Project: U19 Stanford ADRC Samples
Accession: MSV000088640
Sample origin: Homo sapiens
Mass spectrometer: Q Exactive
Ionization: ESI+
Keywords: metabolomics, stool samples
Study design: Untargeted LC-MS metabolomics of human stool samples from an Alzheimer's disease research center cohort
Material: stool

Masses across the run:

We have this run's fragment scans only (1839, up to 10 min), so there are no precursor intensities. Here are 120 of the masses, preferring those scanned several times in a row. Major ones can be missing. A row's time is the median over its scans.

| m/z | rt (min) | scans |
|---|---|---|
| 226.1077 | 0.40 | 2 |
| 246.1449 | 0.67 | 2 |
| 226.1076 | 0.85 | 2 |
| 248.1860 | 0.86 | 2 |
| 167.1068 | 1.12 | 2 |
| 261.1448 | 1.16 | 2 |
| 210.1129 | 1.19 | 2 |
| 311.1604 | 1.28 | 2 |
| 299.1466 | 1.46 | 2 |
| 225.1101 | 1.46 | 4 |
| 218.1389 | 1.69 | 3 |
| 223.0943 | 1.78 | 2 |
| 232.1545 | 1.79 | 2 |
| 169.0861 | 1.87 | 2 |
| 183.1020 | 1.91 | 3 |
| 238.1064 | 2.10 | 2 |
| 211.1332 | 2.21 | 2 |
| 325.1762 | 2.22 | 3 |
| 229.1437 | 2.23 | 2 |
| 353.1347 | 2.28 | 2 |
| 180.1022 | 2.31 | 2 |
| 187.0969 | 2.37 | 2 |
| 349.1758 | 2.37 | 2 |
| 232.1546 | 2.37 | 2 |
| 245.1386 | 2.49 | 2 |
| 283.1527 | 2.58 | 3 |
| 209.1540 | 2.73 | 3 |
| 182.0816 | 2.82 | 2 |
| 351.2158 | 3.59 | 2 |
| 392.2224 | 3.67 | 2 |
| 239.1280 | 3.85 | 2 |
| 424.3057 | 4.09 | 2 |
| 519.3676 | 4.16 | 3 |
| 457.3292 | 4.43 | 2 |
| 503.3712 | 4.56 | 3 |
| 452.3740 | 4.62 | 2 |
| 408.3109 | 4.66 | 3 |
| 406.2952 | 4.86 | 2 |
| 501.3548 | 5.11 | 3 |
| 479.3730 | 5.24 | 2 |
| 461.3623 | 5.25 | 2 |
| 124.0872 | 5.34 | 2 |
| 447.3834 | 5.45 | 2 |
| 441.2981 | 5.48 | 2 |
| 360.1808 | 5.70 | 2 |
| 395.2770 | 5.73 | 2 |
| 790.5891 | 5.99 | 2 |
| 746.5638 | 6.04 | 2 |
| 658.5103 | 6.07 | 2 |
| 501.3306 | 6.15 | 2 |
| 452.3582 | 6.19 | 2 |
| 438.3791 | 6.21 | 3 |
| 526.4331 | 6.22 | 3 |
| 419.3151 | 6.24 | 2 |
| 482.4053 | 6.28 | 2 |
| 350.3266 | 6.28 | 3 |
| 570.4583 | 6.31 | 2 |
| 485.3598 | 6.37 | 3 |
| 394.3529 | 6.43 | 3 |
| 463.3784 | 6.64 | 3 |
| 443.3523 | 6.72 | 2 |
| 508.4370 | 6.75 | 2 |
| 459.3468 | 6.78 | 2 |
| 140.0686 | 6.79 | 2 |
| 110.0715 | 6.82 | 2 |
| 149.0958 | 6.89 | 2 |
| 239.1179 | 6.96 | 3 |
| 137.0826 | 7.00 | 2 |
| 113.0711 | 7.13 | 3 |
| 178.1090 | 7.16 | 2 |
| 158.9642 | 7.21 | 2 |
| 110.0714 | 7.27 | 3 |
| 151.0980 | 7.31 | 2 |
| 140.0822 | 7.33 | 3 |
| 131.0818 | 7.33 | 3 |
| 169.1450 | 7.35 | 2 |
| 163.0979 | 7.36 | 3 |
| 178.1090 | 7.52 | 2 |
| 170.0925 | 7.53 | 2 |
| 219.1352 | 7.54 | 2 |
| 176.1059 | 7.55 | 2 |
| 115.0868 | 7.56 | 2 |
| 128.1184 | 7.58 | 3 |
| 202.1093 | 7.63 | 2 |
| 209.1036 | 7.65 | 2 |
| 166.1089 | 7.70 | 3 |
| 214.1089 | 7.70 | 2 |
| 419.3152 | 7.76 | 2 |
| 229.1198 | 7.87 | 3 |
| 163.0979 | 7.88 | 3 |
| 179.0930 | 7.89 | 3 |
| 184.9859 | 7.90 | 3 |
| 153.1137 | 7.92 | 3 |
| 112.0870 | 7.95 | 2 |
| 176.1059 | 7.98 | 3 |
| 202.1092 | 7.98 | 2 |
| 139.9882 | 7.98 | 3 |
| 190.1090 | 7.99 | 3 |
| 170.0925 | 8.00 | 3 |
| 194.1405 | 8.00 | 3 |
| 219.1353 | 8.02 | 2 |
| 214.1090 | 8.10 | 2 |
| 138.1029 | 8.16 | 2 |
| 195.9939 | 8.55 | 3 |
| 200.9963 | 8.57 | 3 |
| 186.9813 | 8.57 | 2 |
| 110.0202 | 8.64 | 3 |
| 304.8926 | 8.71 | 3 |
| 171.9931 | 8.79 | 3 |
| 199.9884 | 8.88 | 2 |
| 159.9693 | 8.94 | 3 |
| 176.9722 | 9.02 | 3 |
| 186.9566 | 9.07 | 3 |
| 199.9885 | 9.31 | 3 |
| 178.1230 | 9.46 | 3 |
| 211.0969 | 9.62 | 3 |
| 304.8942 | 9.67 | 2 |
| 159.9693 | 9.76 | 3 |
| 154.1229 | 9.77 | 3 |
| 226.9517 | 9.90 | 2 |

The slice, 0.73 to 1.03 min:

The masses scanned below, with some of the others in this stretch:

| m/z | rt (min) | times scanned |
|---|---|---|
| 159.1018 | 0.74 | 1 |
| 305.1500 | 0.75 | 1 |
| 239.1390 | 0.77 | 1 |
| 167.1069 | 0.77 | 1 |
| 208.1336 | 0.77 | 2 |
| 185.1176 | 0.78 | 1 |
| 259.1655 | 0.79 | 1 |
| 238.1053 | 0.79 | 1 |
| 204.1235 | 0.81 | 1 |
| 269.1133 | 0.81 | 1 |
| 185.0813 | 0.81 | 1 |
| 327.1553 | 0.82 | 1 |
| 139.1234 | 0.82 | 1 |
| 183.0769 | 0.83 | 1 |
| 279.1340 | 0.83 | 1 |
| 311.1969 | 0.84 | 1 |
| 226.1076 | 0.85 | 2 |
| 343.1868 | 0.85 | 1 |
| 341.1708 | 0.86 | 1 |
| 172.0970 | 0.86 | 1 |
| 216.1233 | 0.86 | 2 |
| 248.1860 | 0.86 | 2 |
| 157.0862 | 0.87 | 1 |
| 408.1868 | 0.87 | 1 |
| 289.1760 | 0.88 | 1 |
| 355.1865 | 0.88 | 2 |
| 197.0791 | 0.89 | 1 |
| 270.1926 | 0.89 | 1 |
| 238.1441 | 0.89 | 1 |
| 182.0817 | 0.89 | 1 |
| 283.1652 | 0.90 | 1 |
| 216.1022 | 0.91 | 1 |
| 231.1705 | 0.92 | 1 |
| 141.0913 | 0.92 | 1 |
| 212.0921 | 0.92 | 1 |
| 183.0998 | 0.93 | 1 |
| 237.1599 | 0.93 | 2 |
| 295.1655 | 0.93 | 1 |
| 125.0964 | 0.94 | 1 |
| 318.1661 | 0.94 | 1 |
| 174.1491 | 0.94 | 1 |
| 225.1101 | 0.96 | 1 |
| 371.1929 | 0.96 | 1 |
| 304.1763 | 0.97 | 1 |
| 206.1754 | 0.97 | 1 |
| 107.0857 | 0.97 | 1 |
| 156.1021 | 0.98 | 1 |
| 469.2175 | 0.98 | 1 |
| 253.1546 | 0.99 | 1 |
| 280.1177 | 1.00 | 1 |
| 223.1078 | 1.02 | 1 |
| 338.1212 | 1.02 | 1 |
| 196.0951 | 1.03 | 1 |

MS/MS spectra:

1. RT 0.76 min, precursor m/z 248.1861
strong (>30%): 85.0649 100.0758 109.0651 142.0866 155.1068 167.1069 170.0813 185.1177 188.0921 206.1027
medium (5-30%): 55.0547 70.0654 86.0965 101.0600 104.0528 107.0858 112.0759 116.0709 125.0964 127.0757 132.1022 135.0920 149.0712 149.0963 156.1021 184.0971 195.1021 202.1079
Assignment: Ion formula probably C12H26NO4+. A better scan would help confirm this. Estimated probability 0.80.
Fragment ions: m/z 185.1177 C10H17O3+; m/z 167.1069 C10H15O2+; m/z 155.1068 C9H15O2+; m/z 149.0963 C10H13O+; m/z 132.1022 C6H14NO2+; m/z 127.0757 C7H11O2+; m/z 125.0964 C8H13O+; m/z 116.0709 C5H10NO2+; m/z 112.0759 C6H10NO+; m/z 109.0651 C7H9O+; m/z 107.0858 C8H11+; m/z 101.0600 C5H9O2+; m/z 100.0758 C5H10NO+; m/z 86.0965 C5H12N+; m/z 85.0649 C5H9O+; m/z 70.0654 C4H8N+; m/z 55.0547 C4H7+

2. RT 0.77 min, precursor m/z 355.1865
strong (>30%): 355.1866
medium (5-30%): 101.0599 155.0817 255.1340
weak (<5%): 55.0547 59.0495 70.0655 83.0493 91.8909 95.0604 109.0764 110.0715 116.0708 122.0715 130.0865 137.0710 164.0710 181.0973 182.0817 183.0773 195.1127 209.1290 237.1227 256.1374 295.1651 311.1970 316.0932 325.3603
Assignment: Ion formula probably C17H27N2O6+. A better scan would help confirm this. Estimated probability 0.60.
Fragment ions: m/z 355.1866 C17H27N2O6+ (precursor); m/z 311.1970 C16H27N2O4+ (CO2 lost); m/z 295.1651 C15H23N2O4+ (C2H4O2 lost); m/z 255.1340 C12H19N2O4+; m/z 209.1290 C11H17N2O2+; m/z 195.1127 C10H15N2O2+; m/z 183.0773 C8H11N2O3+; m/z 182.0817 C9H12NO3+; m/z 181.0973 C9H13N2O2+; m/z 164.0710 C9H10NO2+; m/z 155.0817 C7H11N2O2+; m/z 137.0710 C7H9N2O+; m/z 130.0865 C6H12NO2+; m/z 116.0708 C5H10NO2+; m/z 109.0764 C6H9N2+; m/z 101.0599 C5H9O2+; m/z 95.0604 C5H7N2+; m/z 83.0493 C5H7O+; m/z 70.0655 C4H8N+; m/z 59.0495 C3H7O+; m/z 55.0547 C4H7+

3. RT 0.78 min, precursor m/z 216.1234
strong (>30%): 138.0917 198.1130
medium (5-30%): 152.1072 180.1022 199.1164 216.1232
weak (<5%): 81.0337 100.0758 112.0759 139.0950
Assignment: C10H18NO4+; most likely C10H17NO4 as [M+H]+. No structure assigned. Estimated probability 0.91.
Fragment ions: m/z 216.1232 C10H18NO4+ (precursor); m/z 198.1130 C10H16NO3+ (H2O lost); m/z 180.1022 C10H14NO2+ (2 H2O lost); m/z 152.1072 C9H14NO+ (CH2O2 + H2O lost); m/z 138.0917 C8H12NO+ (C2H6O3 lost)
Possible structures for C10H17NO4 [M+H]+ (probability): 2-(cyclopentylamino)pentanedioic acid, O=C(O)CCC(NC1CCCC1)C(=O)O (0.20); none of these (0.80)

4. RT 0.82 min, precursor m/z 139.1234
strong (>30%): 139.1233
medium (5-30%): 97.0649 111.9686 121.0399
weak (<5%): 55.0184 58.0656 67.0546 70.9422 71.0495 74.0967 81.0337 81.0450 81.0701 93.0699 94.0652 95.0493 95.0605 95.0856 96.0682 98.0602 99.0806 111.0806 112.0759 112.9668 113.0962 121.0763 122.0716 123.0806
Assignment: Ion formula probably C8H15N2+. This spectrum alone may not be enough to confirm it.

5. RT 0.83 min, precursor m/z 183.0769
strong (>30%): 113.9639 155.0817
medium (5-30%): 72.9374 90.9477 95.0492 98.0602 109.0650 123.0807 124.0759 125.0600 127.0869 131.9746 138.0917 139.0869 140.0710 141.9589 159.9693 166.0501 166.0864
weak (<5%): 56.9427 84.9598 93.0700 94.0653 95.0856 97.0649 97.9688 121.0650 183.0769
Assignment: Ion formula C8H11N2O3+; adduct and structure open. Another ion of the same compound would help confirm this. Much of the strong signal is not assigned to this ion.

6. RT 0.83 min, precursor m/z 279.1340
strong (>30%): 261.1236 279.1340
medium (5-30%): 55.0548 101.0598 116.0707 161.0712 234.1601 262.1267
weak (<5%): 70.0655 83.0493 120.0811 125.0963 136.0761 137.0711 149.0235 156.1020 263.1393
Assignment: C14H19N2O4+; most likely C14H18N2O4 as [M+H]+. No structure assigned. A better scan would help confirm this. Estimated probability 0.87.
Fragment ions: m/z 279.1340 C14H19N2O4+ (precursor); m/z 261.1236 C14H17N2O3+ (H2O lost); m/z 161.0712 C9H9N2O+; m/z 149.0235 C8H5O3+; m/z 137.0711 C7H9N2O+; m/z 120.0811 C8H10N+; m/z 116.0707 C5H10NO2+; m/z 101.0598 C5H9O2+; m/z 55.0548 C4H7+

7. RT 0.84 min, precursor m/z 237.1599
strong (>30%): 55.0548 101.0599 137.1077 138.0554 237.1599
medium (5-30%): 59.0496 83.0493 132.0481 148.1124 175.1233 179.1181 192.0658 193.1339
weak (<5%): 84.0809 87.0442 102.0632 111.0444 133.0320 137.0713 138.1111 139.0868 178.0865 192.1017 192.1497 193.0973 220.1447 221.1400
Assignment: Ion formula probably C13H21N2O2+. Estimated probability 0.75.
Fragment ions: m/z 237.1599 C13H21N2O2+ (precursor); m/z 193.1339 C11H17N2O+ (C2H4O lost); m/z 192.1017 C11H14NO2+ (C2H7N lost); m/z 179.1181 C10H15N2O+ (C3H6O lost); m/z 175.1233 C11H15N2+ (C2H6O2 lost); m/z 148.1124 C10H14N+ (C3H7NO2 lost); m/z 138.0554 C7H8NO2+ (C6H13N lost); m/z 137.1077 C8H13N2+; m/z 137.0713 C7H9N2O+; m/z 111.0444 C6H7O2+; m/z 101.0599 C5H9O2+; m/z 87.0442 C4H7O2+; m/z 84.0809 C5H10N+; m/z 83.0493 C5H7O+; m/z 59.0496 C3H7O+; m/z 55.0548 C4H7+

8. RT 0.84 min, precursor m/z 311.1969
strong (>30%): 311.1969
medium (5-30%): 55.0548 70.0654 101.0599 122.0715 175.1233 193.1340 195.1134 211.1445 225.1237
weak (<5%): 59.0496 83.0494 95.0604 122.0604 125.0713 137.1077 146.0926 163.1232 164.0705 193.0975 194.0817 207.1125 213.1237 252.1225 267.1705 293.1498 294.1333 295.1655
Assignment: Ion formula probably C16H27N2O4+. Estimated probability 0.60.
Fragment ions: m/z 311.1969 C16H27N2O4+ (precursor); m/z 295.1655 C15H23N2O4+ (CH4 lost); m/z 267.1705 C14H23N2O3+ (C2H4O lost); m/z 252.1225 C13H18NO4+ (C3H9N lost); m/z 225.1237 C11H17N2O3+ (C5H10O lost); m/z 213.1237 C10H17N2O3+ (C6H10O lost); m/z 211.1445 C11H19N2O2+; m/z 207.1125 C11H15N2O2+; m/z 195.1134 C10H15N2O2+; m/z 194.0817 C10H12NO3+; m/z 193.1340 C11H17N2O+; m/z 193.0975 C10H13N2O2+; m/z 175.1233 C11H15N2+; m/z 164.0705 C9H10NO2+; m/z 163.1232 C10H15N2+; m/z 137.1077 C8H13N2+; m/z 125.0713 C6H9N2O+; m/z 122.0604 C7H8NO+; m/z 101.0599 C5H9O2+; m/z 95.0604 C5H7N2+; m/z 83.0494 C5H7O+; m/z 70.0654 C4H8N+; m/z 59.0496 C3H7O+; m/z 55.0548 C4H7+

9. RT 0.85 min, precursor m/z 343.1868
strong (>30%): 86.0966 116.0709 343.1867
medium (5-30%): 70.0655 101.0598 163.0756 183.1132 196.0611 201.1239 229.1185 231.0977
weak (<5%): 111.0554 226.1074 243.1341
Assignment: Ion formula probably C16H27N2O6+. Another ion of the same compound would help confirm this. Estimated probability 0.52.
Fragment ions: m/z 343.1867 C16H27N2O6+ (precursor); m/z 243.1341 C11H19N2O4+; m/z 231.0977 C9H15N2O5+; m/z 229.1185 C10H17N2O4+; m/z 226.1074 C11H16NO4+; m/z 201.1239 C9H17N2O3+; m/z 196.0611 C9H10NO4+; m/z 183.1132 C9H15N2O2+; m/z 163.0756 C10H11O2+; m/z 116.0709 C5H10NO2+; m/z 101.0598 C5H9O2+; m/z 86.0966 C5H12N+; m/z 70.0655 C4H8N+

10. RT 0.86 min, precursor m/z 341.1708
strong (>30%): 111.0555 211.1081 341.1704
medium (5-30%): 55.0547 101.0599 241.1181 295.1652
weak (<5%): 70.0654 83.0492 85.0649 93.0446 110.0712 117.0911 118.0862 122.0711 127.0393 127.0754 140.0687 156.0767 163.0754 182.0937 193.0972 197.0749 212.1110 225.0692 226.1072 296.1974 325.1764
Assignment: [M+H]+ of C16H24N2O6; best candidate, uncertain: Miridesap, O=C(O)C1CCCN1C(=O)CCCCC(=O)N1CCCC1C(=O)O. A better scan would help confirm this. Estimated probability 0.53.
Fragment ions: m/z 341.1704 C16H25N2O6+ (precursor); m/z 295.1652 C15H23N2O4+ (CH2O2 lost); m/z 241.1181 C11H17N2O4+; m/z 226.1072 C11H16NO4+; m/z 211.1081 C10H15N2O3+; m/z 193.0972 C10H13N2O2+; m/z 163.0754 C10H11O2+; m/z 127.0754 C7H11O2+; m/z 127.0393 C6H7O3+; m/z 118.0862 C5H12NO2+; m/z 117.0911 C6H13O2+; m/z 111.0555 C5H7N2O+; m/z 101.0599 C5H9O2+; m/z 93.0446 C5H5N2+; m/z 85.0649 C5H9O+; m/z 83.0492 C5H7O+; m/z 70.0654 C4H8N+; m/z 55.0547 C4H7+
Possible structures for C16H24N2O6 [M+H]+ (probability): Miridesap, O=C(O)C1CCCN1C(=O)CCCCC(=O)N1CCCC1C(=O)O (0.53); none of these (0.47)

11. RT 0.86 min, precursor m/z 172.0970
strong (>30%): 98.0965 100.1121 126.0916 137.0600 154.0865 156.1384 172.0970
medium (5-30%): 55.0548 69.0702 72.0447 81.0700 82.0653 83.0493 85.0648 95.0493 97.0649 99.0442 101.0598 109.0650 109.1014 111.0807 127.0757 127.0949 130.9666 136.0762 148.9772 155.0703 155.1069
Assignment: C8H14NO3+; most likely C8H13NO3 as [M+H]+. No structure assigned. Estimated probability 0.77.
Fragment ions: m/z 172.0970 C8H14NO3+ (precursor); m/z 155.0703 C8H11O3+ (NH3 lost); m/z 154.0865 C8H12NO2+ (H2O lost); m/z 137.0600 C8H9O2+ (H2O + NH3 lost); m/z 136.0762 C8H10NO+ (2 H2O lost); m/z 127.0757 C7H11O2+ (CH3NO lost); m/z 126.0916 C7H12NO+ (CH2O2 lost); m/z 111.0807 C7H11O+ (CH3NO2 lost); m/z 109.0650 C7H9O+ (CH5NO2 lost); m/z 101.0598 C5H9O2+ (C3H5NO lost); m/z 100.1121 C6H14N+ (C2O3 lost); m/z 99.0442 C5H7O2+ (C3H7NO lost); m/z 98.0965 C6H12N+ (C2H2O3 lost); m/z 97.0649 C6H9O+ (C2H5NO2 lost); m/z 95.0493 C6H7O+ (C2H7NO2 lost); m/z 85.0648 C5H9O+ (C3H5NO2 lost); m/z 83.0493 C5H7O+ (C3H7NO2 lost); m/z 82.0653 C5H8N+ (C3H6O3 lost); m/z 81.0700 C6H9+ (C2H5NO3 lost); m/z 72.0447 C3H6NO+; m/z 69.0702 C5H9+; m/z 55.0548 C4H7+

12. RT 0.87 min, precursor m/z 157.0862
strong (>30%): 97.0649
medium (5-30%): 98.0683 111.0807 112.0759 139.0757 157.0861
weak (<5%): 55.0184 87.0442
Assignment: C8H13O3+; most likely C8H12O3 as [M+H]+. No structure assigned. Estimated probability 0.86.
Fragment ions: m/z 157.0861 C8H13O3+ (precursor); m/z 139.0757 C8H11O2+ (H2O lost); m/z 111.0807 C7H11O+ (CH2O2 lost); m/z 97.0649 C6H9O+ (C2H4O2 lost); m/z 87.0442 C4H7O2+ (C4H6O lost); m/z 55.0184 C3H3O+
Possible structures for C8H12O3 [M+H]+ (probability): 6-(2-oxopropyl)oxan-2-one, CC(=O)CC1CCCC(=O)O1 (0.14); 5-butanoyloxolan-2-one, CCCC(=O)C1CCC(=O)O1 (0.08); 3-(3-oxobutyl)oxolan-2-one, CC(=O)CCC1CCOC1=O (0.04); none of these (0.74)

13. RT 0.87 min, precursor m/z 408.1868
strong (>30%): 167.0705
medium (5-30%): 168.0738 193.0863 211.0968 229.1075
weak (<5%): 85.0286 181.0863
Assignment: [M+NH4]+ of C17H26O10; a weak lead is COc1cc(CC(O)CO)cc(OC)c1OC1OC(CO)C(O)C(O)C1O or something close to it. Estimated probability 0.53.
Fragment ions: m/z 229.1075 C11H17O5+; m/z 211.0968 C11H15O4+; m/z 193.0863 C11H13O3+; m/z 167.0705 C9H11O3+

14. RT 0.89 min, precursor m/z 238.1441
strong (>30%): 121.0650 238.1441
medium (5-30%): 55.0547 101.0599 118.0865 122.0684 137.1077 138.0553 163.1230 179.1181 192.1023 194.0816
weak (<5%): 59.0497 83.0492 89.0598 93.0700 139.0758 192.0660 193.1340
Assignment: Ion formula C13H20NO3+; adduct and structure open. Estimated probability 0.95.
Fragment ions: m/z 238.1441 C13H20NO3+ (precursor); m/z 194.0816 C10H12NO3+ (C3H8 lost); m/z 192.1023 C11H14NO2+ (C2H6O lost); m/z 138.0553 C7H8NO2+; m/z 121.0650 C8H9O+; m/z 118.0865 C5H12NO2+; m/z 101.0599 C5H9O2+; m/z 83.0492 C5H7O+; m/z 55.0547 C4H7+

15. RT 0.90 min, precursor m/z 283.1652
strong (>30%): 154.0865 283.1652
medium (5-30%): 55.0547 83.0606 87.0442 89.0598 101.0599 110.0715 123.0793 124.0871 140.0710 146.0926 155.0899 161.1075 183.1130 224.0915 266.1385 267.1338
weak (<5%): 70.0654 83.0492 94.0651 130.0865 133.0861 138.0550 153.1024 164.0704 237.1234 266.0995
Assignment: Ion formula probably C14H23N2O4+. Estimated probability 0.66.
Fragment ions: m/z 283.1652 C14H23N2O4+ (precursor); m/z 267.1338 C13H19N2O4+ (CH4 lost); m/z 266.1385 C14H20NO4+ (NH3 lost); m/z 237.1234 C12H17N2O3+ (C2H6O lost); m/z 224.0915 C11H14NO4+ (C3H9N lost); m/z 183.1130 C9H15N2O2+; m/z 164.0704 C9H10NO2+; m/z 161.1075 C10H13N2+; m/z 154.0865 C8H12NO2+; m/z 153.1024 C8H13N2O+; m/z 140.0710 C7H10NO2+; m/z 138.0550 C7H8NO2+; m/z 130.0865 C6H12NO2+; m/z 101.0599 C5H9O2+; m/z 94.0651 C6H8N+; m/z 87.0442 C4H7O2+; m/z 83.0606 C4H7N2+; m/z 83.0492 C5H7O+; m/z 70.0654 C4H8N+; m/z 55.0547 C4H7+

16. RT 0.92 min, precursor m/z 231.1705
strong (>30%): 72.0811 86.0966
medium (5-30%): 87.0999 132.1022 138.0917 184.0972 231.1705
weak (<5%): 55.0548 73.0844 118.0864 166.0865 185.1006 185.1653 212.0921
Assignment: Level 3: C11H22N2O3 | [M+H]+ | ValylIsoleucine or isomer | N(C(=O)C(N)C(C)C)C(C(=O)O)C(C)CC The isomer Leucylvaline (CC(C)CC(N)C(=O)NC(C(=O)O)C(C)C) fits about as well.
Fragment ions: m/z 231.1705 C11H23N2O3+ (precursor); m/z 185.1653 C10H21N2O+ (CH2O2 lost); m/z 132.1022 C6H14NO2+ (C5H9NO lost); m/z 86.0966 C5H12N+; m/z 72.0811 C4H10N+; m/z 55.0548 C4H7+

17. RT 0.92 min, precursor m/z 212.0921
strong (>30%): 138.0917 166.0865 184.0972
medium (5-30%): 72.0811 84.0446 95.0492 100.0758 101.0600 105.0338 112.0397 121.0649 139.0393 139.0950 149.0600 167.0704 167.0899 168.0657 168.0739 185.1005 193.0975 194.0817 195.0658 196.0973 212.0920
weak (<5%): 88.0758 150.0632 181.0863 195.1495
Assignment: Ion formula C10H14NO4+; adduct and structure open. Estimated probability 1.00.
Fragment ions: m/z 212.0920 C10H14NO4+ (precursor); m/z 195.0658 C10H11O4+ (NH3 lost); m/z 194.0817 C10H12NO3+ (H2O lost); m/z 184.0972 C9H14NO3+ (CO lost); m/z 168.0657 C8H10NO3+ (C2H4O lost); m/z 167.0704 C9H11O3+ (CH3NO lost); m/z 166.0865 C9H12NO2+ (CH2O2 lost); m/z 149.0600 C9H9O2+ (CH5NO2 lost); m/z 139.0393 C7H7O3+ (C3H7NO lost); m/z 138.0917 C8H12NO+ (C2H2O3 lost); m/z 121.0649 C8H9O+ (C2H5NO3 lost); m/z 112.0397 C5H6NO2+; m/z 105.0338 C7H5O+; m/z 101.0600 C5H9O2+; m/z 100.0758 C5H10NO+; m/z 95.0492 C6H7O+; m/z 88.0758 C4H10NO+; m/z 84.0446 C4H6NO+; m/z 72.0811 C4H10N+
Possible structures for C10H15NO5 [M+H-H2O]+ (probability): 2-(2-oxopiperidin-1-yl)pentanedioic acid, O=C(O)CCC(C(=O)O)N1CCCCC1=O (0.12); O=C(O)CCCCN1C(=O)CCC1C(=O)O (in silico) (0.05); none of these (0.83)

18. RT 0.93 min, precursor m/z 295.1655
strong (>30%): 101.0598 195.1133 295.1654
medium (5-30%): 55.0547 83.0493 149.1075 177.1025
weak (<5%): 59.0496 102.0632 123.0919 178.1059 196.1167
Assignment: Ion formula C15H23N2O4+; adduct and structure open. Estimated probability 0.95.
Fragment ions: m/z 295.1654 C15H23N2O4+ (precursor); m/z 195.1133 C10H15N2O2+; m/z 177.1025 C10H13N2O+; m/z 149.1075 C9H13N2+; m/z 123.0919 C7H11N2+; m/z 101.0598 C5H9O2+; m/z 83.0493 C5H7O+; m/z 59.0496 C3H7O+; m/z 55.0547 C4H7+

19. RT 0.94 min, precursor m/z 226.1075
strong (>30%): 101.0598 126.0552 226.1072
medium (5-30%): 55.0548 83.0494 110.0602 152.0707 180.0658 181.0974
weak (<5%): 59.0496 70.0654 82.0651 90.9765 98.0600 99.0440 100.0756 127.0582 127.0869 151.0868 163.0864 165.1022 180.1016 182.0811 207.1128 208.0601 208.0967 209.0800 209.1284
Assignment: C11H16NO4+; most likely C11H15NO4 as [M+H]+. No structure assigned. Estimated probability 0.89.
Fragment ions: m/z 226.1072 C11H16NO4+ (precursor); m/z 208.0967 C11H14NO3+ (H2O lost); m/z 182.0811 C9H12NO3+ (C2H4O lost); m/z 180.1016 C10H14NO2+ (CH2O2 lost); m/z 180.0658 C9H10NO3+ (C2H6O lost); m/z 152.0707 C8H10NO2+ (C3H6O2 lost); m/z 126.0552 C6H8NO2+; m/z 110.0602 C6H8NO+; m/z 101.0598 C5H9O2+; m/z 100.0756 C5H10NO+; m/z 99.0440 C5H7O2+; m/z 98.0600 C5H8NO+; m/z 83.0494 C5H7O+; m/z 82.0651 C5H8N+; m/z 70.0654 C4H8N+; m/z 59.0496 C3H7O+; m/z 55.0548 C4H7+
Possible structures for C11H15NO4 [M+H]+ (probability): 5-(3-hydroxy-2-methyl-4-oxo-1-pyridinyl)pentanoic acid, Cc1c(O)c(=O)ccn1CCCCC(=O)O (0.25); Cc1cc(O)cc(=O)n1CCCCC(=O)O (in silico) (0.04); none of these (0.71)

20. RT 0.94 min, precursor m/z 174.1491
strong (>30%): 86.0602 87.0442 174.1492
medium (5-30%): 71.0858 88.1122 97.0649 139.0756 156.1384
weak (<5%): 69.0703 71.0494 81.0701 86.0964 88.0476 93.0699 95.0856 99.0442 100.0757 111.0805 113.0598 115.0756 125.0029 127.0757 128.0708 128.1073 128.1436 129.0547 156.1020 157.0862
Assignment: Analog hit: a known compound | CCCCCCNCCCC(=O)O | [M+H]+ | delta -14.0157 | -CH2. Ion C9H20NO2+, neutral C9H19NO2. The formula is firmer than the structure.
Fragment ions: m/z 174.1492 C9H20NO2+ (precursor); m/z 156.1384 C9H18NO+ (H2O lost); m/z 128.1436 C8H18N+ (CH2O2 lost); m/z 88.1122 C5H14N+ (C4H6O2 lost); m/z 87.0442 C4H7O2+ (C5H13N lost); m/z 86.0964 C5H12N+ (C4H8O2 lost); m/z 86.0602 C4H8NO+ (C5H12O lost); m/z 71.0858 C5H11+

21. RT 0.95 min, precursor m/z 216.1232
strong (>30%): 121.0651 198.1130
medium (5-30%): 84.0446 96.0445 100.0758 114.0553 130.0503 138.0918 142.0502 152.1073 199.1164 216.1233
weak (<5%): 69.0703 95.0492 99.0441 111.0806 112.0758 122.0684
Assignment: Ion formula C10H18NO4+; adduct and structure open. Estimated probability 0.99.
Fragment ions: m/z 216.1233 C10H18NO4+ (precursor); m/z 198.1130 C10H16NO3+ (H2O lost); m/z 152.1073 C9H14NO+ (CH2O2 + H2O lost); m/z 142.0502 C6H8NO3+ (C4H10O lost); m/z 138.0918 C8H12NO+ (C2H6O3 lost); m/z 130.0503 C5H8NO3+ (C5H10O lost); m/z 121.0651 C8H9O+; m/z 114.0553 C5H8NO2+; m/z 111.0806 C7H11O+; m/z 100.0758 C5H10NO+; m/z 99.0441 C5H7O2+; m/z 96.0445 C5H6NO+; m/z 84.0446 C4H6NO+

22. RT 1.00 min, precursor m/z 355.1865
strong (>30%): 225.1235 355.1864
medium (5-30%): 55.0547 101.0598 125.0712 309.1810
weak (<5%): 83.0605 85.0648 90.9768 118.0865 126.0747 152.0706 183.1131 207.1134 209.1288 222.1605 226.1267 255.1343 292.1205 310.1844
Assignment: Ion formula probably C17H27N2O6+. Estimated probability 0.83.
Fragment ions: m/z 355.1864 C17H27N2O6+ (precursor); m/z 309.1810 C16H25N2O4+ (CH2O2 lost); m/z 255.1343 C12H19N2O4+; m/z 225.1235 C11H17N2O3+; m/z 207.1134 C11H15N2O2+; m/z 183.1131 C9H15N2O2+; m/z 152.0706 C8H10NO2+; m/z 125.0712 C6H9N2O+; m/z 118.0865 C5H12NO2+; m/z 101.0598 C5H9O2+; m/z 85.0648 C5H9O+; m/z 83.0605 C4H7N2+; m/z 55.0547 C4H7+
Possible structures for C17H26N2O6 [M+H]+ (probability): CC(C)(CO)C(O)C(=O)NCCC(=O)NCCc1ccc(O)c(O)c1 (0.07); CC(C)CC1C(=O)N2CCCC2C2(O)OC(C(=O)O)(C(C)C)C(=O)N12 (0.03); none of these (0.90)

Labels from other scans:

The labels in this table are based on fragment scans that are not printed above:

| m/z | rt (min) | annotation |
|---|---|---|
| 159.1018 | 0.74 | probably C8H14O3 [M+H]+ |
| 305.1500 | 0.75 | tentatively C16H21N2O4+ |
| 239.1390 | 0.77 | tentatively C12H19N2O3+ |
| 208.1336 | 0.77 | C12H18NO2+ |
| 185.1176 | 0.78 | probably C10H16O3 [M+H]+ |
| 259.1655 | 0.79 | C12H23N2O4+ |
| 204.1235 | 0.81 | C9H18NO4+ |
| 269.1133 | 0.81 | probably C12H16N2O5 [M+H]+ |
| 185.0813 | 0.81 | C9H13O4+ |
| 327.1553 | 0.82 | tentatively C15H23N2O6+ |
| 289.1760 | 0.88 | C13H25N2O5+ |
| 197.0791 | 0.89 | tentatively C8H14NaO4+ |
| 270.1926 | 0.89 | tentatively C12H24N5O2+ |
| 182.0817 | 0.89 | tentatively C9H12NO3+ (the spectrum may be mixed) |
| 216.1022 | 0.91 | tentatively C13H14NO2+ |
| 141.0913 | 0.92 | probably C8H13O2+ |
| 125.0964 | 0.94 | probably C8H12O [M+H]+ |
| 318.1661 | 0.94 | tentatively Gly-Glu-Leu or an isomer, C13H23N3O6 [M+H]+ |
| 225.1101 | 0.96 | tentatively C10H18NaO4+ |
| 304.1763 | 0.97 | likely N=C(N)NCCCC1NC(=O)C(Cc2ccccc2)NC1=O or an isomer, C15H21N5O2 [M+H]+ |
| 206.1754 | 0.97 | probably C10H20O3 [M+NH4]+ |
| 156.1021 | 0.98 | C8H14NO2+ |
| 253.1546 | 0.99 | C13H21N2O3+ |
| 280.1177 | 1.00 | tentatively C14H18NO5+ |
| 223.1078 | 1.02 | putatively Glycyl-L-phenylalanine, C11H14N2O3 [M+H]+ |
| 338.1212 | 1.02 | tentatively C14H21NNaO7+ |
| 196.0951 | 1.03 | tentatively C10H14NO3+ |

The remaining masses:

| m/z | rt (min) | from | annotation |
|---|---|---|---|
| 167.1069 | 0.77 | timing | probably [M+H-H2O]+ of the molecule that gives 185.1176 (C10H16O3) |
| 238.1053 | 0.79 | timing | probably [M+Na]+ of the molecule that gives 216.1233 (C10H17NO4) |
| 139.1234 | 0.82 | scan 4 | tentatively C8H15N2+ |
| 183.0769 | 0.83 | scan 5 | probably C8H11N2O3+ (the spectrum may be mixed) |
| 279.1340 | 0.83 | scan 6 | probably C14H18N2O4 [M+H]+ |
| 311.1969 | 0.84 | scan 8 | tentatively C16H27N2O4+ |
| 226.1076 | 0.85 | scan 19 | probably C11H15NO4 [M+H]+ |
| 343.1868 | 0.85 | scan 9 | tentatively C16H27N2O6+ |
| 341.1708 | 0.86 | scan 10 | tentatively Miridesap, C16H24N2O6 [M+H]+ |
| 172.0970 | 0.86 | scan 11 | probably C8H13NO3 [M+H]+ |
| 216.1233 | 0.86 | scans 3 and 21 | probably C10H17NO4 [M+H]+ |
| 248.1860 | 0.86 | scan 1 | tentatively C12H26NO4+ |
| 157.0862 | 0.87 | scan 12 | probably C8H12O3 [M+H]+ |
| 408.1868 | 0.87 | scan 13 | tentatively COc1cc(CC(O)CO)cc(OC)c1OC1OC(CO)C(O)C(O)C1O or an isomer, C17H26O10 [M+NH4]+ |
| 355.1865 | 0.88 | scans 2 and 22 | tentatively C17H27N2O6+ |
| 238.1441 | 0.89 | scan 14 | C13H20NO3+ |
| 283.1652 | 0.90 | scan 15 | tentatively C14H23N2O4+ |
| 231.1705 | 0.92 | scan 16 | tentatively ValylIsoleucine or an isomer, C11H22N2O3 [M+H]+ |
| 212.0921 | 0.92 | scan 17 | C10H14NO4+ |
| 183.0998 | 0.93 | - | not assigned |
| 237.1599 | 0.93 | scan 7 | tentatively C13H21N2O2+ |
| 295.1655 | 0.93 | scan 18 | C15H23N2O4+ |
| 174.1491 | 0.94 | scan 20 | probably C9H19NO2 [M+H]+ |
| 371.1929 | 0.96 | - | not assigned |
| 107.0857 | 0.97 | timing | probably [M+H-H2O]+ of the molecule that gives 125.0964 (C8H12O) |
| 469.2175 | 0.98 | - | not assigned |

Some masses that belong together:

- At 0.78 min, 2 masses probably come from one molecule, C10H16O3: 185.1176 [M+H]+ and 167.1069 [M+H-H2O]+.
- At 0.86 min, 2 masses probably come from one molecule, C10H17NO4: 216.1233 [M+H]+ and 238.1053 [M+Na]+.
- At 0.94 min, 2 masses probably come from one molecule, C8H12O: 125.0964 [M+H]+ and 107.0857 [M+H-H2O]+.